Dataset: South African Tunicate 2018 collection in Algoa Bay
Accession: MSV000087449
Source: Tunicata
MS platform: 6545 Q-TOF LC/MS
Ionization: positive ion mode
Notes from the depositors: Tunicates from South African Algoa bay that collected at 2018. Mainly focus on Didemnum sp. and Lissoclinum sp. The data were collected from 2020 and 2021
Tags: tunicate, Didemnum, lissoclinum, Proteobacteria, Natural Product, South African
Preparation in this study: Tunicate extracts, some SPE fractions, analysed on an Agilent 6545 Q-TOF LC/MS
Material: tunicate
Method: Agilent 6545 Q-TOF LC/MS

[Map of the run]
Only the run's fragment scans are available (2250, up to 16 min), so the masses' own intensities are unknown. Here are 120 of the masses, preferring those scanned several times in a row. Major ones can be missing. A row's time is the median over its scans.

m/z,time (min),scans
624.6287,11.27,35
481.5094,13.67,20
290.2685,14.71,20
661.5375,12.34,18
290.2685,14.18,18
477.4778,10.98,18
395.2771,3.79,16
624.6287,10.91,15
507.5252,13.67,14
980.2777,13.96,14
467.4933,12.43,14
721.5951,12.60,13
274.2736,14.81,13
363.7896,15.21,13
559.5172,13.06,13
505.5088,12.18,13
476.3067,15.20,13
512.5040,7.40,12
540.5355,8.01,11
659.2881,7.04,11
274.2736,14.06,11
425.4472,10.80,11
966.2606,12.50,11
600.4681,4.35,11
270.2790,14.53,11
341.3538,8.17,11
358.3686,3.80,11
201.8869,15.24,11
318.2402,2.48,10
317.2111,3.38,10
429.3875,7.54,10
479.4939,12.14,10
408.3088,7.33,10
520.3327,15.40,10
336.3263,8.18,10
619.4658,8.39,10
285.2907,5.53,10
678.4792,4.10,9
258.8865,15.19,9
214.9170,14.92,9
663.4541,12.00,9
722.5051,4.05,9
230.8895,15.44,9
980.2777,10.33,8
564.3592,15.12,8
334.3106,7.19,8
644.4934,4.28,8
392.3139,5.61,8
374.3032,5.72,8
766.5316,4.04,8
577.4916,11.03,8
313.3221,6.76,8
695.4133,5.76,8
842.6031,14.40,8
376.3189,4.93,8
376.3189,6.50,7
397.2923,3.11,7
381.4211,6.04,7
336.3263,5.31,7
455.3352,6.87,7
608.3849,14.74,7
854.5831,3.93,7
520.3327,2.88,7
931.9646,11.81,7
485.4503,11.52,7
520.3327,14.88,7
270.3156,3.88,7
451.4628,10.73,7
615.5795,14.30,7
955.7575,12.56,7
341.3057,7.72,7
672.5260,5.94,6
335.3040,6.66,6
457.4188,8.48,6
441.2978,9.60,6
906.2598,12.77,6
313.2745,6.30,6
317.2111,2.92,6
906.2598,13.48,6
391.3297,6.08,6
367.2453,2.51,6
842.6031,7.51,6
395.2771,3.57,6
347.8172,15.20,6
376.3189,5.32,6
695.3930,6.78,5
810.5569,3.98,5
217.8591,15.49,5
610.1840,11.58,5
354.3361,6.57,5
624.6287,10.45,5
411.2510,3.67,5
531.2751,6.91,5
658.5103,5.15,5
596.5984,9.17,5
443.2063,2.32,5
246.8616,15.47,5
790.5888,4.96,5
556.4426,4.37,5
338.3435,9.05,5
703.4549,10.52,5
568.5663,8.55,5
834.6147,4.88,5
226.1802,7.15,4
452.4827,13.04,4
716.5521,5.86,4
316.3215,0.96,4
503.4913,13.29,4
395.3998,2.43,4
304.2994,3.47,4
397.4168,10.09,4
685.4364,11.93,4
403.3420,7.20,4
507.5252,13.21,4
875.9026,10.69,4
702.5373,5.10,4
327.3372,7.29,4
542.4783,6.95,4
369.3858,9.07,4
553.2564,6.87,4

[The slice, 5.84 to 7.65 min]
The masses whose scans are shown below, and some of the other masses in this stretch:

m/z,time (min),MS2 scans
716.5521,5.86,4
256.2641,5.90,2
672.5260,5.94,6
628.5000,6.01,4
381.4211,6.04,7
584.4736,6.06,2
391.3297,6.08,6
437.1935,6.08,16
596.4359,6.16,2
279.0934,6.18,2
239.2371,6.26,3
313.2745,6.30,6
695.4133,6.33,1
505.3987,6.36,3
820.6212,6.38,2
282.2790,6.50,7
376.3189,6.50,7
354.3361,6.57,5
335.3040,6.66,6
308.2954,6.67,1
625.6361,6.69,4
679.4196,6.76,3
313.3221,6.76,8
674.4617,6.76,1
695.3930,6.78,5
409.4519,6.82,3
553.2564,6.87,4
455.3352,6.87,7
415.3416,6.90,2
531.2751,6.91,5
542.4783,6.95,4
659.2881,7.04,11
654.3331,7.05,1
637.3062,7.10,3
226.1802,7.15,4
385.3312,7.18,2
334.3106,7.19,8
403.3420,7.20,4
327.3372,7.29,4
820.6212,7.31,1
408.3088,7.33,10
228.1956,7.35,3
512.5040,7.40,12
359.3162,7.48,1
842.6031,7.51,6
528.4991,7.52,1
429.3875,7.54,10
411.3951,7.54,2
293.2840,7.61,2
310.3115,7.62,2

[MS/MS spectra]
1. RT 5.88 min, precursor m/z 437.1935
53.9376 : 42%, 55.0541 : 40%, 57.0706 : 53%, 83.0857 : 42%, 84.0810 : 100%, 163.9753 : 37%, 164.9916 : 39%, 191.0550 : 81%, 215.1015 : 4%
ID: By mass alone: 84.0810 C5H10N+, 83.0857 C6H11+, 57.0706 C4H9+, 55.0541 C4H7+. Often a marker: 84.0810 (lysine or pipecolate immonium); isomers are possible.

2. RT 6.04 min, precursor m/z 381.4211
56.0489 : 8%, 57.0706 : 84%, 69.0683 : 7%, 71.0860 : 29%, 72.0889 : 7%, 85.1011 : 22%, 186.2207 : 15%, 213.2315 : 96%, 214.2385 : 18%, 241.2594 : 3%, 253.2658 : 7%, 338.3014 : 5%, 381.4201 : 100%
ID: Likely formula C25H52N2 ([M+H]+, ion C25H53N2+). Likely class: Organonitrogen compounds.
Chance of each structure for C25H52N2 [M+H]+: 0.43 N,N'-didodecylmethanimidamide, CCCCCCCCCCCCN=CNCCCCCCCCCCCC; 0.05 N,N-didodecylmethanimidamide, CCCCCCCCCCCCN(C=N)CCCCCCCCCCCC; 0.52 something else
Assigned peaks: 56.0489 C3H6N+; 57.0706 C4H9+; 71.0860 C5H11+; 85.1011 C6H13+; 186.2207 C12H28N+; 213.2315 C13H29N2+; 381.4201 C25H53N2+ precursor

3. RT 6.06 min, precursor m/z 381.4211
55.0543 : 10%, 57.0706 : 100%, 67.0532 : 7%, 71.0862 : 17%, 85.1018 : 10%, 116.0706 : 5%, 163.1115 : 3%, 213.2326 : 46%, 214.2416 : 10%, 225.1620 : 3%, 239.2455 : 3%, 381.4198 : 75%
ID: Likely formula C25H52N2 ([M+H]+, ion C25H53N2+).
Chance of each structure for C25H52N2 [M+H]+: 0.43 N,N'-didodecylmethanimidamide, CCCCCCCCCCCCN=CNCCCCCCCCCCCC; 0.05 N,N-didodecylmethanimidamide, CCCCCCCCCCCCN(C=N)CCCCCCCCCCCC; 0.52 something else
Assigned peaks: 55.0543 C4H7+; 57.0706 C4H9+; 71.0862 C5H11+; 85.1018 C6H13+; 213.2326 C13H29N2+; 381.4198 C25H53N2+ precursor

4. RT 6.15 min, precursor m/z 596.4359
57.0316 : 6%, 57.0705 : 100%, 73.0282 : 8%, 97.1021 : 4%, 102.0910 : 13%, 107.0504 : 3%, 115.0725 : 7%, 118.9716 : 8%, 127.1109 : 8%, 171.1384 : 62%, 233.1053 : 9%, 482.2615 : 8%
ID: Likely formula C30H58O10 ([M+NH4]+, ion C30H62NO10+).
Chance of each structure for C30H58O10 [M+NH4]+: 0.31 CCCCC(CC)C(=O)OCCOCCOCCOCCOCCOCCOCCOC(=O)C(CC)CCCC; 0.69 something else
Assigned peaks: 57.0705 C4H9+; 73.0282 C3H5O2+; 127.1109 C8H15O+; 171.1384 C10H19O2+

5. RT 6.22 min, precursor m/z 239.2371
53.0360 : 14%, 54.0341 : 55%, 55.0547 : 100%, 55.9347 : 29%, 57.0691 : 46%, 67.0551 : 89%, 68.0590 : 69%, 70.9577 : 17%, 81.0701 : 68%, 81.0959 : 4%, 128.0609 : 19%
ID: Likely formula C16H30O ([M+H]+, ion C16H31O+).
Assigned peaks: 55.0547 C4H7+; 57.0691 C4H9+; 67.0551 C5H7+; 81.0701 C6H9+

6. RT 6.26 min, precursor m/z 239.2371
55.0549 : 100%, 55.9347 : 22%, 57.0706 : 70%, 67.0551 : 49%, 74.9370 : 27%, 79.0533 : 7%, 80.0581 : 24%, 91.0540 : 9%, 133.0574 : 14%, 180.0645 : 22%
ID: Ion formula C16H31O+; adduct and structure open.
Assigned peaks: 55.0549 C4H7+; 57.0706 C4H9+; 67.0551 C5H7+; 79.0533 C6H7+

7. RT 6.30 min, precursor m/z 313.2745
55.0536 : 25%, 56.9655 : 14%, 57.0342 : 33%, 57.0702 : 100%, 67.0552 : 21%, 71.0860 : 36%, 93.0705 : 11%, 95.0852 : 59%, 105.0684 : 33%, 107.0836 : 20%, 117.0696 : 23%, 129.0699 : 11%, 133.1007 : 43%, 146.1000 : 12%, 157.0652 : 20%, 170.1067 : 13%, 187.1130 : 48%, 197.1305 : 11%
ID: Ion formula C19H37O3+; adduct and structure open.
Assigned peaks: 55.0536 C4H7+; 57.0342 C3H5O+; 57.0702 C4H9+; 67.0552 C5H7+; 71.0860 C5H11+; 93.0705 C7H9+; 95.0852 C7H11+; 117.0696 C9H9+; 133.1007 C10H13+

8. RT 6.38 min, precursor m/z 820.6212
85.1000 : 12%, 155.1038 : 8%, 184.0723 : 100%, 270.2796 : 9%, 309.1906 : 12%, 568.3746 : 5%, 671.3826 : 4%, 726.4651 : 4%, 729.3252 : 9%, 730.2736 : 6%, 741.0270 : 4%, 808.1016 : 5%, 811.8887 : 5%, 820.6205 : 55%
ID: Lipid: PC O-40:6 (C48H86NO7P, [M+H]+). Only the total of carbons and double bonds is known.
Assigned peaks: 270.2796 C17H36NO+; 568.3746 C31H55NO6P+; 820.6205 C48H87NO7P+ precursor

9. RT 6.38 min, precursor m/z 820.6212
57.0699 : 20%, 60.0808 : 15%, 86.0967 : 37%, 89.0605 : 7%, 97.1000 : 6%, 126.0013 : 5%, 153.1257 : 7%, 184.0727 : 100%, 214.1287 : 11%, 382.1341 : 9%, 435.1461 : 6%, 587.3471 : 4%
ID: Level 3: PC O-40:6 | C48H86NO7P | [M+H]+.
Assigned peaks: 57.0699 C4H9+; 60.0808 C3H10N+; 86.0967 C5H12N+; 184.0727 C5H15NO4P+

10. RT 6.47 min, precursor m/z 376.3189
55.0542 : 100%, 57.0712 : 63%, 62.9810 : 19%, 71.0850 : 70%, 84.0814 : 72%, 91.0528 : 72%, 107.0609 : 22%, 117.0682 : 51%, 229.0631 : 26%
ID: Ion formula C22H43NNaO2+; adduct and structure open. Another ion of the same compound would help confirm this.
Assigned peaks: 55.0542 C4H7+; 71.0850 C5H11+; 84.0814 C5H10N+

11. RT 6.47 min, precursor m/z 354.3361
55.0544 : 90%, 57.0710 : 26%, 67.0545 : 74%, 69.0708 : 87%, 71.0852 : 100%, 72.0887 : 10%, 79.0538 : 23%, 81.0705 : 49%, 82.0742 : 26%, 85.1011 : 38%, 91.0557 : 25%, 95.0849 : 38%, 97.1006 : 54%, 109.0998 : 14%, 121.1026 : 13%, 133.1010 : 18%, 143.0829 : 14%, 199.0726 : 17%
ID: Ion formula C22H44NO2+; adduct and structure open.
Assigned peaks: 55.0544 C4H7+; 67.0545 C5H7+; 69.0708 C5H9+; 71.0852 C5H11+; 79.0538 C6H7+; 81.0705 C6H9+; 85.1011 C6H13+; 95.0849 C7H11+; 97.1006 C7H13+; 133.1010 C10H13+

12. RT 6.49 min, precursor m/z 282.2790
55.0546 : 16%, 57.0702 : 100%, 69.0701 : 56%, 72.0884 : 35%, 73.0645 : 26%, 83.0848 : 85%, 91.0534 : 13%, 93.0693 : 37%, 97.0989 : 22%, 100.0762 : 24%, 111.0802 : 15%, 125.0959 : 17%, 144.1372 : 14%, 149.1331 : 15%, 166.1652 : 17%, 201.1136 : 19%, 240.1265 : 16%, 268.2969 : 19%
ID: Ion formula C18H36NO+; adduct and structure open.
Assigned peaks: 55.0546 C4H7+; 57.0702 C4H9+; 69.0701 C5H9+; 73.0645 C4H9O+; 83.0848 C6H11+; 91.0534 C7H7+; 93.0693 C7H9+; 100.0762 C5H10NO+; 111.0802 C7H11O+; 125.0959 C8H13O+; 149.1331 C11H17+

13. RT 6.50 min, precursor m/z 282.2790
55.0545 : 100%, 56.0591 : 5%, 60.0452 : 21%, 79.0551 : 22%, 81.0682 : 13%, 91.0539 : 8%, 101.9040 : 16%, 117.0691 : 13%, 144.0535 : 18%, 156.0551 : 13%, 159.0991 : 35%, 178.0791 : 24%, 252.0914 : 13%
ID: Ion formula C18H36NO+; adduct and structure open.
Assigned peaks: 55.0545 C4H7+; 60.0452 C2H6NO+; 79.0551 C6H7+; 91.0539 C7H7+

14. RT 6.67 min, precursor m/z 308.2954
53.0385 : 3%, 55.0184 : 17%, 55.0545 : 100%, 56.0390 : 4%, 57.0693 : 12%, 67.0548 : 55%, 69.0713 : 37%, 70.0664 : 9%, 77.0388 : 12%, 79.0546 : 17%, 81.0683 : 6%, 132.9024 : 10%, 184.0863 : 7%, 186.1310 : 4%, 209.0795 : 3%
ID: Ion formula C20H38NO+; adduct and structure open.
Assigned peaks: 55.0184 C3H3O+; 55.0545 C4H7+; 57.0693 C4H9+; 67.0548 C5H7+; 77.0388 C6H5+; 79.0546 C6H7+

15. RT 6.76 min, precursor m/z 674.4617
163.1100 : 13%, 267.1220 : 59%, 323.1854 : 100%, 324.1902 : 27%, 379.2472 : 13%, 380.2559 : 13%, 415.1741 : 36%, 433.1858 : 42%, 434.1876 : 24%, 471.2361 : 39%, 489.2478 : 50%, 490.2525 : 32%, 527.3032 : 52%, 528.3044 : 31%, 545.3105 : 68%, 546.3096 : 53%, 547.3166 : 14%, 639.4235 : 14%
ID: Ion formula C39H64NO8+; adduct and structure open. Likely class: Benzene and substituted derivatives.
Assigned peaks: 267.1220 C14H19O5+; 323.1854 C18H27O5+; 379.2472 C22H35O5+; 380.2559 C22H36O5+•; 433.1858 C23H29O8+; 489.2478 C27H37O8+; 545.3105 C31H45O8+; 546.3096 C30H44NO8+; 639.4235 C39H59O7+ (loss of H2O + NH3)

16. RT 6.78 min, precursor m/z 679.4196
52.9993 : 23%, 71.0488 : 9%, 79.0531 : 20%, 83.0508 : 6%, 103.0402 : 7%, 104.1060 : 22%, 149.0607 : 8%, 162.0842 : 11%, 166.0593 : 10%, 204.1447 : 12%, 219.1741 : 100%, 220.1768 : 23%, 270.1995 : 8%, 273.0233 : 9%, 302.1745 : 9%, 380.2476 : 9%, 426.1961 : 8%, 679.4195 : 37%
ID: [M+Na]+ of C39H60O8; best candidate, uncertain: CC(C)(C)c1cc(CCC(=O)OCC(CO)(CO)COC(=O)CCc2cc(C(C)(C)C)c(O)c(C(C)(C)C)c2)cc(C(C)(C)C)c1O. Likely class: Benzene and substituted derivatives. Another ion of the same compound would help confirm this.
Assigned peaks: 52.9993 CH2NaO+; 71.0488 C4H7O+; 149.0607 C9H9O2+; 219.1741 C15H23O+; 679.4195 C39H60NaO8+ precursor

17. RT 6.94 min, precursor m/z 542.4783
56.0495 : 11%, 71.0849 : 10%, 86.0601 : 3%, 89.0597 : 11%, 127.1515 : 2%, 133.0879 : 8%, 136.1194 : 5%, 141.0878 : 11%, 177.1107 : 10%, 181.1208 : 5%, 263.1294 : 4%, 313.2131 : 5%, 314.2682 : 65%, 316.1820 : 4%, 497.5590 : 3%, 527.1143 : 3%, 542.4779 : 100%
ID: Likely formula C32H63NO5 ([M+H]+, ion C32H64NO5+). A better scan would help confirm this.
Assigned peaks: 56.0495 C3H6N+; 71.0849 C5H11+; 86.0601 C4H8NO+; 314.2682 C18H36NO3+; 542.4779 C32H64NO5+ precursor

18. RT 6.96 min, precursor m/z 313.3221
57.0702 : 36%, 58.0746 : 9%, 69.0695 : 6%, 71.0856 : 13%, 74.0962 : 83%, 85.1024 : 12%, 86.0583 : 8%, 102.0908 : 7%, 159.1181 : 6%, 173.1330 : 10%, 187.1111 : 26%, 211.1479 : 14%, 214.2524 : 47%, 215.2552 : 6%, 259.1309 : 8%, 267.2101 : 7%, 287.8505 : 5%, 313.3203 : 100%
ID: Likely formula C19H40N2O ([M+H]+, ion C19H41N2O+).
Chance of each structure for C19H40N2O [M+H]+: 0.15 1-butyl-3-tetradecylurea, CCCCCCCCCCCCCCNC(=O)NCCCC; 0.85 something else
Assigned peaks: 57.0702 C4H9+; 69.0695 C5H9+; 71.0856 C5H11+; 74.0962 C4H12N+; 102.0908 C5H12NO+; 214.2524 C14H32N+ (loss of C5H9NO); 313.3203 C19H41N2O+ precursor

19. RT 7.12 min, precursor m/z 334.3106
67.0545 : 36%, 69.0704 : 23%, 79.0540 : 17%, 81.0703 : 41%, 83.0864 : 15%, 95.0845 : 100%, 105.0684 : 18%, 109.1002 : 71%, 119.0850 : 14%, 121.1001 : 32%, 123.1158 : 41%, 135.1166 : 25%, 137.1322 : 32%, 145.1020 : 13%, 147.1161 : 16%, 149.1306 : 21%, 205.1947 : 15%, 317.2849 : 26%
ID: Ion formula C22H40NO+; adduct and structure open.

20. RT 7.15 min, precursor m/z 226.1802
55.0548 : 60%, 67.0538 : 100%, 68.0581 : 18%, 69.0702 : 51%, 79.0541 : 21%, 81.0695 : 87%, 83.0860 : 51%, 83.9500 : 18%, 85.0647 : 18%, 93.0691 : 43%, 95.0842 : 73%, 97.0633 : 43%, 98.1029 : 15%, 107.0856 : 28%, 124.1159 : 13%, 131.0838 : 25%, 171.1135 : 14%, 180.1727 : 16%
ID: Ion formula C13H24NO2+; adduct and structure open.
Assigned peaks: 55.0548 C4H7+; 67.0538 C5H7+; 69.0702 C5H9+; 79.0541 C6H7+; 81.0695 C6H9+; 83.0860 C6H11+; 85.0647 C5H9O+; 93.0691 C7H9+; 107.0856 C8H11+

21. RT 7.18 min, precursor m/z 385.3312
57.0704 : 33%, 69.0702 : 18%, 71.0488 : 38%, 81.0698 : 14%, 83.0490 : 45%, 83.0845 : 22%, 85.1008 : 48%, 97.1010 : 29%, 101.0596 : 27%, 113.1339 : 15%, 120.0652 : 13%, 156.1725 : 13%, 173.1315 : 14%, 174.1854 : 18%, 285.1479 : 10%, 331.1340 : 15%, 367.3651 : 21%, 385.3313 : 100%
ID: Ion formula C23H45O4+; adduct and structure open.
Assigned peaks: 57.0704 C4H9+; 69.0702 C5H9+; 71.0488 C4H7O+; 81.0698 C6H9+; 83.0490 C5H7O+; 85.1008 C6H13+; 97.1010 C7H13+; 101.0596 C5H9O2+; 385.3313 C23H45O4+ precursor

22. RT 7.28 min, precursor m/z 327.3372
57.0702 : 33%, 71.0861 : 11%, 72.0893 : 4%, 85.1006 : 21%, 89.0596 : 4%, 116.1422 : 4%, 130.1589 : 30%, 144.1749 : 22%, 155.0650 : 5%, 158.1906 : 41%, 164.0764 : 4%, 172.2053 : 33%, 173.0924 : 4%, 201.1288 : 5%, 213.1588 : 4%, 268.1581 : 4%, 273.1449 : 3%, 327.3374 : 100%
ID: Likely formula C20H42N2O ([M+H]+, ion C20H43N2O+).
Chance of each structure for C20H42N2O [M+H]+: 0.09 1-decyl-3-nonylurea, CCCCCCCCCCNC(=O)NCCCCCCCCC; 0.05 1-octyl-3-undecylurea, CCCCCCCCCCCNC(=O)NCCCCCCCC; 0.86 something else
Assigned peaks: 57.0702 C4H9+; 71.0861 C5H11+; 85.1006 C6H13+; 130.1589 C8H20N+; 144.1749 C9H22N+; 158.1906 C10H24N+; 172.2053 C11H26N+; 327.3374 C20H43N2O+ precursor

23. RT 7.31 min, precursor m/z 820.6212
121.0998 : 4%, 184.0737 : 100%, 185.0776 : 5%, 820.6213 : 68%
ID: Level 3: PC O-40:6 | C48H86NO7P | [M+H]+. Only the total of carbons and double bonds is known.
Assigned peaks: 184.0737 C5H15NO4P+; 820.6213 C48H87NO7P+ precursor

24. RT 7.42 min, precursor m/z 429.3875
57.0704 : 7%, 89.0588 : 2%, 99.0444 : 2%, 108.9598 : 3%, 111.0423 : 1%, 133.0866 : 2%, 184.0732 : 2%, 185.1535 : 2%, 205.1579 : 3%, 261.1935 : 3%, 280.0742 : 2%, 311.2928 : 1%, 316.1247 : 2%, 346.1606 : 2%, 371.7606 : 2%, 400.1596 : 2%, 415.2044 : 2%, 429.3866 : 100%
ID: By mass alone: 133.0866 C6H13O3+, 99.0444 C5H7O2+, 57.0704 C4H9+. Often a marker: 133.0866 (polyethylene glycol unit); isomers are possible.

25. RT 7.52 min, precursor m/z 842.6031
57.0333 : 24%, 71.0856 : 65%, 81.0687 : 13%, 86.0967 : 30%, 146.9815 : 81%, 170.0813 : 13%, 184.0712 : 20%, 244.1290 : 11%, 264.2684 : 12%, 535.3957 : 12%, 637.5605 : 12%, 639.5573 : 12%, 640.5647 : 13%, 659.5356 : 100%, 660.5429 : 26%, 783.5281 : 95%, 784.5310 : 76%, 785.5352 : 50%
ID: Likely formula C48H86NO7P ([M+Na]+, ion C48H86NNaO7P+). Likely class: Glycerophospholipids.
Assigned peaks: 57.0333 C3H5O+; 71.0856 C5H11+; 86.0967 C5H12N+; 146.9815 C2H5NaO4P+; 170.0813 C8H12NO3+; 264.2684 C18H34N+; 660.5429 C39H76NNaO3P+; 783.5281 C45H77NaO7P+ (loss of C3H9N); 785.5352 C44H77NNaO7P+•

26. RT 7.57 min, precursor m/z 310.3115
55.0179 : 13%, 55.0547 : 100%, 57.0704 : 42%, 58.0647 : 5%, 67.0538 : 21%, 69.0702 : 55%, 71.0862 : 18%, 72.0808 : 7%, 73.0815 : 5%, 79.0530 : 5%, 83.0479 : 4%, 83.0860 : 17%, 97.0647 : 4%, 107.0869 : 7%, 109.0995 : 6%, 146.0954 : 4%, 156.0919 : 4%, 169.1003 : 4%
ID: Ion formula C20H40NO+; adduct and structure open.
Assigned peaks: 55.0179 C3H3O+; 55.0547 C4H7+; 57.0704 C4H9+; 58.0647 C3H8N+; 67.0538 C5H7+; 69.0702 C5H9+; 71.0862 C5H11+; 72.0808 C4H10N+; 83.0860 C6H11+

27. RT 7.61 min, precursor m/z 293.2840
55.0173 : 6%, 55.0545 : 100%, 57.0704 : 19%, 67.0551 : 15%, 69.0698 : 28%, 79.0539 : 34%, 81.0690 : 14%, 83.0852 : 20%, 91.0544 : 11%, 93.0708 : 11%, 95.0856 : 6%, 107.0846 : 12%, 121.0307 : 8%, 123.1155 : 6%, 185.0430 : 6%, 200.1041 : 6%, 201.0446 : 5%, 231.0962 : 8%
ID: Ion formula C20H37O+; adduct and structure open.
Assigned peaks: 55.0173 C3H3O+; 55.0545 C4H7+; 57.0704 C4H9+; 67.0551 C5H7+; 69.0698 C5H9+; 79.0539 C6H7+; 81.0690 C6H9+; 83.0852 C6H11+; 91.0544 C7H7+; 93.0708 C7H9+; 95.0856 C7H11+

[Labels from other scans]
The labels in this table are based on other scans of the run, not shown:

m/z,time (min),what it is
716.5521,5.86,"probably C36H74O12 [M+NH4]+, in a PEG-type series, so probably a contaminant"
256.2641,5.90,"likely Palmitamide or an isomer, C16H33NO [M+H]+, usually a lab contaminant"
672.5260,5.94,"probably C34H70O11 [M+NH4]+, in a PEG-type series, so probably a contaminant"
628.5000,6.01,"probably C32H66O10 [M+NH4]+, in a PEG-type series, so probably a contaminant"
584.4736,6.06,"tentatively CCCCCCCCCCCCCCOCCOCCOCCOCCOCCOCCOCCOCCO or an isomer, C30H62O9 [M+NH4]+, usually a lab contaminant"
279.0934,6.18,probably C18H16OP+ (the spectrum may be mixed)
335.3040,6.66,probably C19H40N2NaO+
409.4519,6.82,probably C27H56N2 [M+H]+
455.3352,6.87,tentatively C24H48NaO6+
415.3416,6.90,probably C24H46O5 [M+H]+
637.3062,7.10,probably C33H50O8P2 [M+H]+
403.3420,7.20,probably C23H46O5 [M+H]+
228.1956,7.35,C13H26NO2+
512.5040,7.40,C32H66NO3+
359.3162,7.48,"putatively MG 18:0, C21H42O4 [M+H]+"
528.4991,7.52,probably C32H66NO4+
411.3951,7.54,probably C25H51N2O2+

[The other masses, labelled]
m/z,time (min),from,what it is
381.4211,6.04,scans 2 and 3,probably C25H52N2 [M+H]+
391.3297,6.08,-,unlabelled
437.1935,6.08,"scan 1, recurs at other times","unlabelled (perhaps background, or a peak's tail)"
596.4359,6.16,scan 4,probably C30H58O10 [M+NH4]+
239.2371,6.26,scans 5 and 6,probably C16H30O [M+H]+
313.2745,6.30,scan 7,C19H37O3+
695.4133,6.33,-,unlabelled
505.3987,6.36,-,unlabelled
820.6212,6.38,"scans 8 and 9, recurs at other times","PC O-40:6, C48H86NO7P [M+H]+ (perhaps background, or a peak's tail)"
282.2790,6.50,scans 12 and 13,C18H36NO+
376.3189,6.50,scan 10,probably C22H43NNaO2+
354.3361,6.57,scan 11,C22H44NO2+
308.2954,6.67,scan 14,C20H38NO+
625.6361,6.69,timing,probably [2M+H]+ of the molecule that gives 313.3221 (C19H40N2O)
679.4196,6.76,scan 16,"tentatively CC(C)(C)c1cc(CCC(=O)OCC(CO)(CO)COC(=O)CCc2cc(C(C)(C)C)c(O)c(C(C)(C)C)c2)cc(C(C)(C)C)c1O, C39H60O8 [M+Na]+, usually a lab contaminant"
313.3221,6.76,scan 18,probably C19H40N2O [M+H]+
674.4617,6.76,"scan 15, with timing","probably [M+NH4]+ of the molecule that gives 679.4196 (C39H60O8), usually a lab contaminant"
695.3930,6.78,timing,"probably [M+K]+ of the molecule that gives 679.4196 (C39H60O8), usually a lab contaminant"
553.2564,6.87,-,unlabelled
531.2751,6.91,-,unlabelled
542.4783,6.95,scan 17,probably C32H63NO5 [M+H]+
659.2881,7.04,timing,probably [M+Na]+ of the molecule that gives 637.3062 (C33H50O8P2)
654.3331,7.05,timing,probably [M+NH4]+ of the molecule that gives 637.3062 (C33H50O8P2)
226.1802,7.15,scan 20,C13H24NO2+
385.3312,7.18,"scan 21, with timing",probably [M+H-H2O]+ of the molecule that gives 403.3420 (C23H46O5)
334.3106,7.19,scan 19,probably C22H40NO+
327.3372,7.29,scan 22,probably C20H42N2O [M+H]+
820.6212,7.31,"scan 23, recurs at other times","PC O-40:6, C48H86NO7P [M+H]+ (perhaps background, or a peak's tail)"
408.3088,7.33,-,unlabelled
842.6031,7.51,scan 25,probably C48H86NO7P [M+Na]+
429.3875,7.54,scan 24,unlabelled
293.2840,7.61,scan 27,C20H37O+
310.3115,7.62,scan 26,C20H40NO+

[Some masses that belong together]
- At 6.76 min, 3 masses probably come from one molecule, tentatively CC(C)(C)c1cc(CCC(=O)OCC(CO)(CO)COC(=O)CCc2cc(C(C)(C)C)c(O)c(C(C)(C)C)c2)cc(C(C)(C)C)c1O (C39H60O8), usually a lab contaminant: 679.4196 [M+Na]+, 674.4617 [M+NH4]+ and 695.3930 [M+K]+.
- At 6.76 min, 2 masses probably come from one molecule, C19H40N2O: 313.3221 [M+H]+ and 625.6361 [2M+H]+.
- At 7.10 min, 3 masses probably come from one molecule, C33H50O8P2: 637.3062 [M+H]+, 659.2881 [M+Na]+ and 654.3331 [M+NH4]+.
- At 7.20 min, 2 masses probably come from one molecule, C23H46O5: 403.3420 [M+H]+ and 385.3312 [M+H-H2O]+.